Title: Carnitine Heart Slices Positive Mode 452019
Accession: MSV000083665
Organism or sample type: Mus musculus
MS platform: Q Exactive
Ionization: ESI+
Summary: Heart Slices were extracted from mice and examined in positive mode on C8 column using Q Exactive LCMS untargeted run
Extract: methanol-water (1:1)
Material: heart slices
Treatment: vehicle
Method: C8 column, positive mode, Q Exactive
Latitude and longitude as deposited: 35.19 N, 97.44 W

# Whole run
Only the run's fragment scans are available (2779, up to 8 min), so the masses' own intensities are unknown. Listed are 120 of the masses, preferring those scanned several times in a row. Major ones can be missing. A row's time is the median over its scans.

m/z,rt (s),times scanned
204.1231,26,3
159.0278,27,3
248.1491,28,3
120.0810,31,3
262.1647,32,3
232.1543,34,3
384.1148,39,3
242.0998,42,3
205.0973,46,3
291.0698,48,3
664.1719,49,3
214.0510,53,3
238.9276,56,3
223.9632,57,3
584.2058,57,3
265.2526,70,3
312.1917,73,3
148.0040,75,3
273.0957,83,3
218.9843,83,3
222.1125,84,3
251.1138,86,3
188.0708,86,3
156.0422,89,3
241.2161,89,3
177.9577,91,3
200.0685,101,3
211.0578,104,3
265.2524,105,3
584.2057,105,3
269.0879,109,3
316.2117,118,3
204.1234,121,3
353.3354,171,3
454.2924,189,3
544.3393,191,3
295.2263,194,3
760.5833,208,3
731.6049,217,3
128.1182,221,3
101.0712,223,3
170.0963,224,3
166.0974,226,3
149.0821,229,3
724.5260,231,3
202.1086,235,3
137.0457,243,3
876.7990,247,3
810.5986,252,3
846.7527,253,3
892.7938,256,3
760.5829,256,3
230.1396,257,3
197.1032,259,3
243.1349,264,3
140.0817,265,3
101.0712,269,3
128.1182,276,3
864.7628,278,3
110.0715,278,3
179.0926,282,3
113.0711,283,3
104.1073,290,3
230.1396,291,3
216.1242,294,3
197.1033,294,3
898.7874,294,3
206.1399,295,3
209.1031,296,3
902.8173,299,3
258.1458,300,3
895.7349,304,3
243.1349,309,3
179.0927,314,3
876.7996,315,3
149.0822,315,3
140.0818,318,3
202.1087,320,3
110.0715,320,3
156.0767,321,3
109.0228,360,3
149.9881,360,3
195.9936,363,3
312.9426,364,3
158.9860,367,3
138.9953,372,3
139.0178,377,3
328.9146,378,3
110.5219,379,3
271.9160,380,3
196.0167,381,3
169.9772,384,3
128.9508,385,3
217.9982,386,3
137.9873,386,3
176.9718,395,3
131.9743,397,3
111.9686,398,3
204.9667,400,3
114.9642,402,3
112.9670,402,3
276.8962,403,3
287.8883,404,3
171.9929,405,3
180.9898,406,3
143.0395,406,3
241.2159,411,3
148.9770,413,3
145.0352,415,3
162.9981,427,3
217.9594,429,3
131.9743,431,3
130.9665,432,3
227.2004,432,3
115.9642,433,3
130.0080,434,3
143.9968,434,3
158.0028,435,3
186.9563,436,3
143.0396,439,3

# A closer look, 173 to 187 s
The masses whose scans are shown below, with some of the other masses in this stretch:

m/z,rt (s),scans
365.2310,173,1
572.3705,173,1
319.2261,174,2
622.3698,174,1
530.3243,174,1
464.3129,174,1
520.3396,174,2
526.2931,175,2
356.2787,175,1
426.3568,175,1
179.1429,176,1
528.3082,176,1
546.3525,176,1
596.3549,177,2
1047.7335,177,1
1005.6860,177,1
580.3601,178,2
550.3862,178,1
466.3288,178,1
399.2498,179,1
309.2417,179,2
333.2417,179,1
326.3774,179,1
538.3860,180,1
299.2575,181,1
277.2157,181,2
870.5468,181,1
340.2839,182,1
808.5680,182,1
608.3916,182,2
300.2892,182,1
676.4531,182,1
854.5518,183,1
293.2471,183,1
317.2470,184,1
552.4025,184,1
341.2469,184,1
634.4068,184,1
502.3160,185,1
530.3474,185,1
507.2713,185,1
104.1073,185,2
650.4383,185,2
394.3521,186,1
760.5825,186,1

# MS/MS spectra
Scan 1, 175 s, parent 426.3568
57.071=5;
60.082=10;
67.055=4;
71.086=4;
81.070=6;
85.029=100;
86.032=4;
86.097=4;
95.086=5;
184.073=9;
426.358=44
CAR 18:1, C25H47NO4, [M+H]+; acylcarnitine by its class-specific fragments.
Peak formulas, by exact mass:
57.071 C4H9+
60.082 C3H10N+
67.055 C5H7+
71.086 C5H11+
81.070 C6H9+
85.029 C4H5O2+
86.097 C5H12N+
95.086 C7H11+
426.358 precursor

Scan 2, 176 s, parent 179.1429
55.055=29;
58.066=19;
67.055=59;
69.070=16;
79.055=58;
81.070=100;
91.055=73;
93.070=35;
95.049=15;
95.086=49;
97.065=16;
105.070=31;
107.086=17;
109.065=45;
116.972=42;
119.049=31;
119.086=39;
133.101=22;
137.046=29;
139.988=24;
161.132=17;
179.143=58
The ion is C12H19O+. (p = 1.00).
Peak formulas, by exact mass:
55.055 C4H7+
67.055 C5H7+
69.070 C5H9+
79.055 C6H7+
81.070 C6H9+
91.055 C7H7+
93.070 C7H9+
95.049 C6H7O+
95.086 C7H11+
97.065 C6H9O+
105.070 C8H9+
107.086 C8H11+
109.065 C7H9O+
119.086 C9H11+
133.101 C10H13+
161.132 C12H17+
179.143 precursor

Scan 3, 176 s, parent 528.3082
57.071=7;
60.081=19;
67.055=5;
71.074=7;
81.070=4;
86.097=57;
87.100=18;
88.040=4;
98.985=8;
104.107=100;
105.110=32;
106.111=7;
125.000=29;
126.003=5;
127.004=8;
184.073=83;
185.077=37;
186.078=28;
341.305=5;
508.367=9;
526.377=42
Level 3: LPC 19:5 | C27H46NO7P | [M+H]+.
Peak formulas, by exact mass:
57.071 C4H9+
60.081 C3H10N+
67.055 C5H7+
81.070 C6H9+
86.097 C5H12N+
88.040 C3H6NO2+
98.985 H4O4P+
104.107 C5H14NO+
125.000 C2H6O4P+
184.073 C5H15NO4P+
186.078 C8H12NO4+
341.305 C21H41O3+

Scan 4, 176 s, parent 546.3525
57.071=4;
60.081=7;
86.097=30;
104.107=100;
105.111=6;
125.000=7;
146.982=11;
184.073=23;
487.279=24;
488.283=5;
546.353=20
C26H54NNaO7P+; most likely C26H54NO7P as [M+Na]+. No structure assigned. (p = 0.98). Likely class: Glycerophospholipids.
Peak formulas, by exact mass:
57.071 C4H9+
60.081 C3H10N+
86.097 C5H12N+
104.107 C5H14NO+
146.982 C2H5NaO4P+
487.279 C23H45NaO7P+
546.353 precursor

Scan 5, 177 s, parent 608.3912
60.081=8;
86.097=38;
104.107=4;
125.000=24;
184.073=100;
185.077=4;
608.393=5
A weak lead: PC 22:1;O, C30H58NO9P, [M+H]+. (p = 0.72).
Peak formulas, by exact mass:
60.081 C3H10N+
86.097 C5H12N+
104.107 C5H14NO+
125.000 C2H6O4P+
184.073 C5H15NO4P+
608.393 precursor

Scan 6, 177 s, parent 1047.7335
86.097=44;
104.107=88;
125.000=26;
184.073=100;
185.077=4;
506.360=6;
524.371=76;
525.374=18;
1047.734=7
Appears at about the same time as scan 4, and together they fit one molecule, C26H54NO7P, as [M+Na]+ there and [2M+H]+ here. That would make the ion C52H109N2O14P2+.
Peak formulas, by exact mass:
86.097 C5H12N+
104.107 C5H14NO+
125.000 C2H6O4P+
184.073 C5H15NO4P+
506.360 C26H53NO6P+
1047.734 precursor

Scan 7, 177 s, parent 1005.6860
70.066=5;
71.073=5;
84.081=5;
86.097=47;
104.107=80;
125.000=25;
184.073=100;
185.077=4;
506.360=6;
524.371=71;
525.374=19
Small ions: 104.107 C5H14NO+, 86.097 C5H12N+, 70.066 C4H8N+.

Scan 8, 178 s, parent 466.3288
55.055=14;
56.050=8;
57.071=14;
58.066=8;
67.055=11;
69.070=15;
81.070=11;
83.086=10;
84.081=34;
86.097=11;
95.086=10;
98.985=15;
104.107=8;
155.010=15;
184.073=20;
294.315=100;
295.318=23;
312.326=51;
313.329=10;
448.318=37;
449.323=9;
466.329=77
C23H49NO6P+; most likely C23H48NO6P as [M+H]+. No structure assigned. (p = 0.94).
Peak formulas, by exact mass:
55.055 C4H7+
56.050 C3H6N+
57.071 C4H9+
58.066 C3H8N+
67.055 C5H7+
69.070 C5H9+
81.070 C6H9+
83.086 C6H11+
84.081 C5H10N+
86.097 C5H12N+
95.086 C7H11+
98.985 H4O4P+
104.107 C5H14NO+
155.010 C3H8O5P+
184.073 C5H15NO4P+
294.315 C20H40N+
312.326 C20H42NO+
448.318 C23H47NO5P+
466.329 precursor

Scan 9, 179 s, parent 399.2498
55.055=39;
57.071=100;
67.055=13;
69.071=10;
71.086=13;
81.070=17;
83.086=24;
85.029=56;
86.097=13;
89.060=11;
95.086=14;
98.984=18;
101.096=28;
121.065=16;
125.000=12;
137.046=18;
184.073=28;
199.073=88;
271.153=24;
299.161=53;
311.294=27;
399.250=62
Small ions: 121.065 C8H9O+, 101.096 C6H13O+, 95.086 C7H11+, 89.060 C4H9O2+, 86.097 C5H12N+, 85.029 C4H5O2+, 83.086 C6H11+, 81.070 C6H9+, 71.086 C5H11+, 69.071 C5H9+, 67.055 C5H7+, 57.071 C4H9+, 55.055 C4H7+. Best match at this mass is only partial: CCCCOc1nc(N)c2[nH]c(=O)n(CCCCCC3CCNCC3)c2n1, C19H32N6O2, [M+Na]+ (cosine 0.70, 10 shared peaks).

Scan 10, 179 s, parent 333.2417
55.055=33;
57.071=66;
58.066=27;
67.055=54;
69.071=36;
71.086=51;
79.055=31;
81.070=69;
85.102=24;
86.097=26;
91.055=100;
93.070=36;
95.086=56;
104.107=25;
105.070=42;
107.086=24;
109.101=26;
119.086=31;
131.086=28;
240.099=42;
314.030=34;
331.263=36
Small ions: 131.086 C10H11+, 119.086 C9H11+, 109.101 C8H13+, 107.086 C8H11+, 105.070 C8H9+, 104.107 C5H14NO+, 95.086 C7H11+, 93.070 C7H9+, 91.055 C7H7+, 86.097 C5H12N+, 85.102 C6H13+, 81.070 C6H9+, 79.055 C6H7+, 71.086 C5H11+, 69.071 C5H9+, 67.055 C5H7+, 58.066 C3H8N+, 57.071 C4H9+, 55.055 C4H7+.

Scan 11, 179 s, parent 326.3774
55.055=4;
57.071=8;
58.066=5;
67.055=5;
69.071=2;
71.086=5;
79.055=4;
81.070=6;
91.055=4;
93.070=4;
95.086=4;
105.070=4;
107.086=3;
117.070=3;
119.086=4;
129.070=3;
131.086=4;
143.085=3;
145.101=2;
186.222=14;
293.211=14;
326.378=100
The ion is C22H48N+. A better scan would help confirm this.

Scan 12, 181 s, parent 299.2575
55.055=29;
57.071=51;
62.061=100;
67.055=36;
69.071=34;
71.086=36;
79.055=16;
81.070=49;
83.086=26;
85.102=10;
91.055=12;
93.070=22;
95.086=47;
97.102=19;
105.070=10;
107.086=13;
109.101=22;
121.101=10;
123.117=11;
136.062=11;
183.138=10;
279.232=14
The ion is C18H35O3+. (p = 1.00).
Peak formulas, by exact mass:
55.055 C4H7+
57.071 C4H9+
67.055 C5H7+
69.071 C5H9+
71.086 C5H11+
79.055 C6H7+
81.070 C6H9+
83.086 C6H11+
85.102 C6H13+
91.055 C7H7+
93.070 C7H9+
95.086 C7H11+
97.102 C7H13+
105.070 C8H9+
107.086 C8H11+
109.101 C8H13+
121.101 C9H13+
123.117 C9H15+
183.138 C11H19O2+
Chance of each structure for C18H34O3 [M+H]+:
10-Oxooctadecanoic acid, CCCCCCCCC(=O)CCCCCCCCC(=O)O: 12%
FA 18:1+1O, CCCCCCCCC1OC1CCCCCCCC(=O)O: 7%
other: 81%

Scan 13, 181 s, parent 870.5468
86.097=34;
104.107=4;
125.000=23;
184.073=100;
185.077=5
Tentative composition C46H81NO12P+. (p = 0.76).
Peak formulas, by exact mass:
86.097 C5H12N+
104.107 C5H14NO+
125.000 C2H6O4P+
184.073 C5H15NO4P+
Chance of each structure:
CCCCCC(O)C=CC1C(=O)CC(O)C1CCCCCCC(=O)OC(COC(=O)CCCCCCCCc1oc(CCC)c(C)c1C)COP(=O)(O)OCC[N+](C)(C)C as [M+H]+: 15%
CCCCCC(O)C=CC1C(=O)CC(O)C1CCCCCCC(=O)OCC(COP(=O)(O)OCC[N+](C)(C)C)OC(=O)CCCCCCCCc1oc(CCC)c(C)c1C as [M+H]+: 8%
CCC=CCC(C=CC1C2CC(OO2)C1CC=CCCCC(=O)OC(COC(=O)CCCCCCCC=CCCCCCCCC)COP(=O)([O-])OCC[N+](C)(C)C)OO as [M+H]+: 3%
other: 74%

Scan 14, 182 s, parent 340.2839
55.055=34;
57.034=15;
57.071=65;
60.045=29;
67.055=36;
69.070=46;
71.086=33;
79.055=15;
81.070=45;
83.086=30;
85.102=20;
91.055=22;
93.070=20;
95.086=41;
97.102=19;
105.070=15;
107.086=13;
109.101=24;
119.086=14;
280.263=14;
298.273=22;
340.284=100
The ion is C20H38NO3+. (p = 0.99).
Peak formulas, by exact mass:
55.055 C4H7+
57.034 C3H5O+
57.071 C4H9+
60.045 C2H6NO+
67.055 C5H7+
69.070 C5H9+
71.086 C5H11+
79.055 C6H7+
81.070 C6H9+
83.086 C6H11+
85.102 C6H13+
91.055 C7H7+
93.070 C7H9+
95.086 C7H11+
97.102 C7H13+
105.070 C8H9+
107.086 C8H11+
109.101 C8H13+
119.086 C9H11+
280.263 C18H34NO+
340.284 precursor

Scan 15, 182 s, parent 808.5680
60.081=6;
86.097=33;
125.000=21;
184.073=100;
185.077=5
Tentatively CCCCCCCCCCCCCCCC(=O)OCC(COP(=O)([O-])OCC[N+](C)(C)C)OC(=O)CCCCCCCC1OOC(CCCCCCCC)O1 or a related isomer (C42H82NO11P, [M+H]+). (p = 0.53).
Peak formulas, by exact mass:
60.081 C3H10N+
86.097 C5H12N+
125.000 C2H6O4P+
184.073 C5H15NO4P+
Chance of each structure for C42H82NO11P [M+H]+:
CCCCCCCCCCCCCCCC(=O)OCC(COP(=O)([O-])OCC[N+](C)(C)C)OC(=O)CCCCCCCC1OOC(CCCCCCCC)O1: 33%
other: 67%

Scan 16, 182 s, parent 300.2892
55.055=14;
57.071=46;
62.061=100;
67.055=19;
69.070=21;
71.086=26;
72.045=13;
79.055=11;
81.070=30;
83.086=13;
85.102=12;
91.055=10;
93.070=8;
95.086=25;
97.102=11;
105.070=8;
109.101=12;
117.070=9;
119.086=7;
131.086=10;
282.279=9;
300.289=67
Fragments are those of a N-acylethanolamine. Mass fits NAE 16:0, C18H37NO2, as [M+H]+.
Peak formulas, by exact mass:
55.055 C4H7+
57.071 C4H9+
62.061 C2H8NO+
67.055 C5H7+
69.070 C5H9+
71.086 C5H11+
72.045 C3H6NO+
79.055 C6H7+
81.070 C6H9+
83.086 C6H11+
85.102 C6H13+
91.055 C7H7+
93.070 C7H9+
95.086 C7H11+
97.102 C7H13+
105.070 C8H9+
109.101 C8H13+
119.086 C9H11+
282.279 C18H36NO+
300.289 precursor

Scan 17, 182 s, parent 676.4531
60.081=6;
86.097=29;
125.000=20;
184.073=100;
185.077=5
Tentative composition C35H67NO9P+.
Peak formulas, by exact mass:
60.081 C3H10N+
86.097 C5H12N+
125.000 C2H6O4P+
184.073 C5H15NO4P+

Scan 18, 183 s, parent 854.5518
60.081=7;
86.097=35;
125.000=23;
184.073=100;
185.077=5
A weak lead: PC 38:6;O3, C46H80NO11P, [M+H]+. (p = 0.64).
Peak formulas, by exact mass:
60.081 C3H10N+
86.097 C5H12N+
125.000 C2H6O4P+
184.073 C5H15NO4P+

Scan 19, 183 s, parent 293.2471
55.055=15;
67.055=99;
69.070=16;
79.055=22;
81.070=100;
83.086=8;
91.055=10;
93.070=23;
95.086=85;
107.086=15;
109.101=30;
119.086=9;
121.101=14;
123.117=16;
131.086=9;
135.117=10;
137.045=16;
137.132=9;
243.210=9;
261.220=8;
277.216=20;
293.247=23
A weak lead: FA 18:3 methyl ester, C19H32O2, [M+H]+. (p = 0.58).
Peak formulas, by exact mass:
55.055 C4H7+
67.055 C5H7+
69.070 C5H9+
79.055 C6H7+
81.070 C6H9+
83.086 C6H11+
91.055 C7H7+
93.070 C7H9+
95.086 C7H11+
107.086 C8H11+
109.101 C8H13+
119.086 C9H11+
121.101 C9H13+
123.117 C9H15+
131.086 C10H11+
135.117 C10H15+
137.132 C10H17+
243.210 C18H27+
277.216 C18H29O2+
293.247 precursor

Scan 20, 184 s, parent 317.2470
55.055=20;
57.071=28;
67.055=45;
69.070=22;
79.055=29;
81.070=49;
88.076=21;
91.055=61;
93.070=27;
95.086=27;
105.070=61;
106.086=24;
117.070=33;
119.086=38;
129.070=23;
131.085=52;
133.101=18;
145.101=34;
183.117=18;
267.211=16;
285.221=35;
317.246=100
Small ions: 145.101 C11H13+, 133.101 C10H13+, 131.085 C10H11+, 129.070 C10H9+, 119.086 C9H11+, 117.070 C9H9+, 106.086 C4H12NO2+, 105.070 C8H9+, 95.086 C7H11+, 93.070 C7H9+, 91.055 C7H7+, 88.076 C4H10NO+, 81.070 C6H9+, 79.055 C6H7+, 69.070 C5H9+, 67.055 C5H7+, 57.071 C4H9+, 55.055 C4H7+.

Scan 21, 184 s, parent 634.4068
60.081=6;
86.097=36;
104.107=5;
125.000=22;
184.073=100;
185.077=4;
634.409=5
A weak lead: PC 24:2;O, C32H60NO9P, [M+H]+. (p = 0.96).
Peak formulas, by exact mass:
60.081 C3H10N+
86.097 C5H12N+
104.107 C5H14NO+
125.000 C2H6O4P+
184.073 C5H15NO4P+
634.409 precursor

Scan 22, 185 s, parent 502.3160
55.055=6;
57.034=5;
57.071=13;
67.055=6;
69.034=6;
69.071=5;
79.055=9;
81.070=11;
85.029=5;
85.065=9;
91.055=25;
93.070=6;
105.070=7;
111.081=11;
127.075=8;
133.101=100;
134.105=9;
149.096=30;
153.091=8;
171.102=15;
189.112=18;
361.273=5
Likely CCCc1ccc(C2OC(C(O)CO)C3OC(c4ccc(CCC)cc4)OC(CCC)C3O2)cc1 (C29H40O6, [M+NH4]+). (p = 0.80).
Peak formulas, by exact mass:
55.055 C4H7+
57.034 C3H5O+
57.071 C4H9+
67.055 C5H7+
69.034 C4H5O+
69.071 C5H9+
79.055 C6H7+
81.070 C6H9+
85.029 C4H5O2+
85.065 C5H9O+
91.055 C7H7+ benzyl/tropylium
93.070 C7H9+
105.070 C8H9+
111.081 C7H11O+
127.075 C7H11O2+
133.101 C10H13+
149.096 C10H13O+
153.091 C9H13O2+
171.102 C9H15O3+
189.112 C9H17O4+
361.273 C23H37O3+
Chance of each structure for C29H40O6 [M+NH4]+:
CCCc1ccc(C2OC(C(O)CO)C3OC(c4ccc(CCC)cc4)OC(CCC)C3O2)cc1: 80%
other: 20%

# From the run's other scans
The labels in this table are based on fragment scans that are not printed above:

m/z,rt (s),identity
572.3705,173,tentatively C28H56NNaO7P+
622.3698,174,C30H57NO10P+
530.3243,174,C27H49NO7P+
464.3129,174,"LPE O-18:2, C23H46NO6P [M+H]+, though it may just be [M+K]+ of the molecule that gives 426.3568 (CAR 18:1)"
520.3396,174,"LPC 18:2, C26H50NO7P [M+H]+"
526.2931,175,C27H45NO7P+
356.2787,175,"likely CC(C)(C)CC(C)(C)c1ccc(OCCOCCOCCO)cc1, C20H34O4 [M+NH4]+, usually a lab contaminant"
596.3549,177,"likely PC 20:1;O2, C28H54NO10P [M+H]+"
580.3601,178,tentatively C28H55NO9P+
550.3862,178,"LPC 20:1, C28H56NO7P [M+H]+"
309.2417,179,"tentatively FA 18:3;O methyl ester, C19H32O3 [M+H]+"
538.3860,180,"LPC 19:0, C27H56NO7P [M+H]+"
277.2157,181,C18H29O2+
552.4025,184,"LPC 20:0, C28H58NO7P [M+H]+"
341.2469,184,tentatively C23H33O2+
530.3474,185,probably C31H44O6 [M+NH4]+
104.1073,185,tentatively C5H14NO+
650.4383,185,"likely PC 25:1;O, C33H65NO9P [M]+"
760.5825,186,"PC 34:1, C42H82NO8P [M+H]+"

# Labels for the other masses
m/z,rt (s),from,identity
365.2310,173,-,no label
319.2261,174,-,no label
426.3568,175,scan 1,"CAR 18:1, C25H47NO4 [M+H]+"
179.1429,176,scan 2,C12H19O+
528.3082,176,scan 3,"LPC 19:5, C27H46NO7P [M+H]+"
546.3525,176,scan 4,probably C26H54NO7P [M+Na]+
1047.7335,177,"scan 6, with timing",probably [2M+H]+ of the molecule that gives 546.3525 (C26H54NO7P)
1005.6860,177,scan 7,no label
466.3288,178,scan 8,probably C23H48NO6P [M+H]+
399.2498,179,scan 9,no label
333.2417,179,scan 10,no label
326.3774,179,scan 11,probably C22H48N+
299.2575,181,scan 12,C18H35O3+
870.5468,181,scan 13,tentatively C46H81NO12P+
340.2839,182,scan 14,C20H38NO3+
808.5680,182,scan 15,"tentatively CCCCCCCCCCCCCCCC(=O)OCC(COP(=O)([O-])OCC[N+](C)(C)C)OC(=O)CCCCCCCC1OOC(CCCCCCCC)O1 or an isomer, C42H82NO11P [M+H]+"
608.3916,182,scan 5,"tentatively PC 22:1;O, C30H58NO9P [M+H]+"
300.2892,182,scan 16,"NAE 16:0, C18H37NO2 [M+H]+"
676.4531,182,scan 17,tentatively C35H67NO9P+
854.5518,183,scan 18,"tentatively PC 38:6;O3, C46H80NO11P [M+H]+"
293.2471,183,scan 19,"tentatively FA 18:3 methyl ester, C19H32O2 [M+H]+"
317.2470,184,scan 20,no label
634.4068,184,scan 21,"tentatively PC 24:2;O, C32H60NO9P [M+H]+"
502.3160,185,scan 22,"likely CCCc1ccc(C2OC(C(O)CO)C3OC(c4ccc(CCC)cc4)OC(CCC)C3O2)cc1, C29H40O6 [M+NH4]+"
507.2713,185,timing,probably [M+Na]+ of the molecule that gives 502.3160 (C29H40O6)
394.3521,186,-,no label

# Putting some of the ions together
- At 176 s, 2 masses probably come from one molecule, C26H54NO7P: 546.3525 [M+Na]+ and 1047.7335 [2M+H]+.
- At 185 s, 2 masses probably come from one molecule, likely CCCc1ccc(C2OC(C(O)CO)C3OC(c4ccc(CCC)cc4)OC(CCC)C3O2)cc1 (C29H40O6): 502.3160 [M+NH4]+ and 507.2713 [M+Na]+.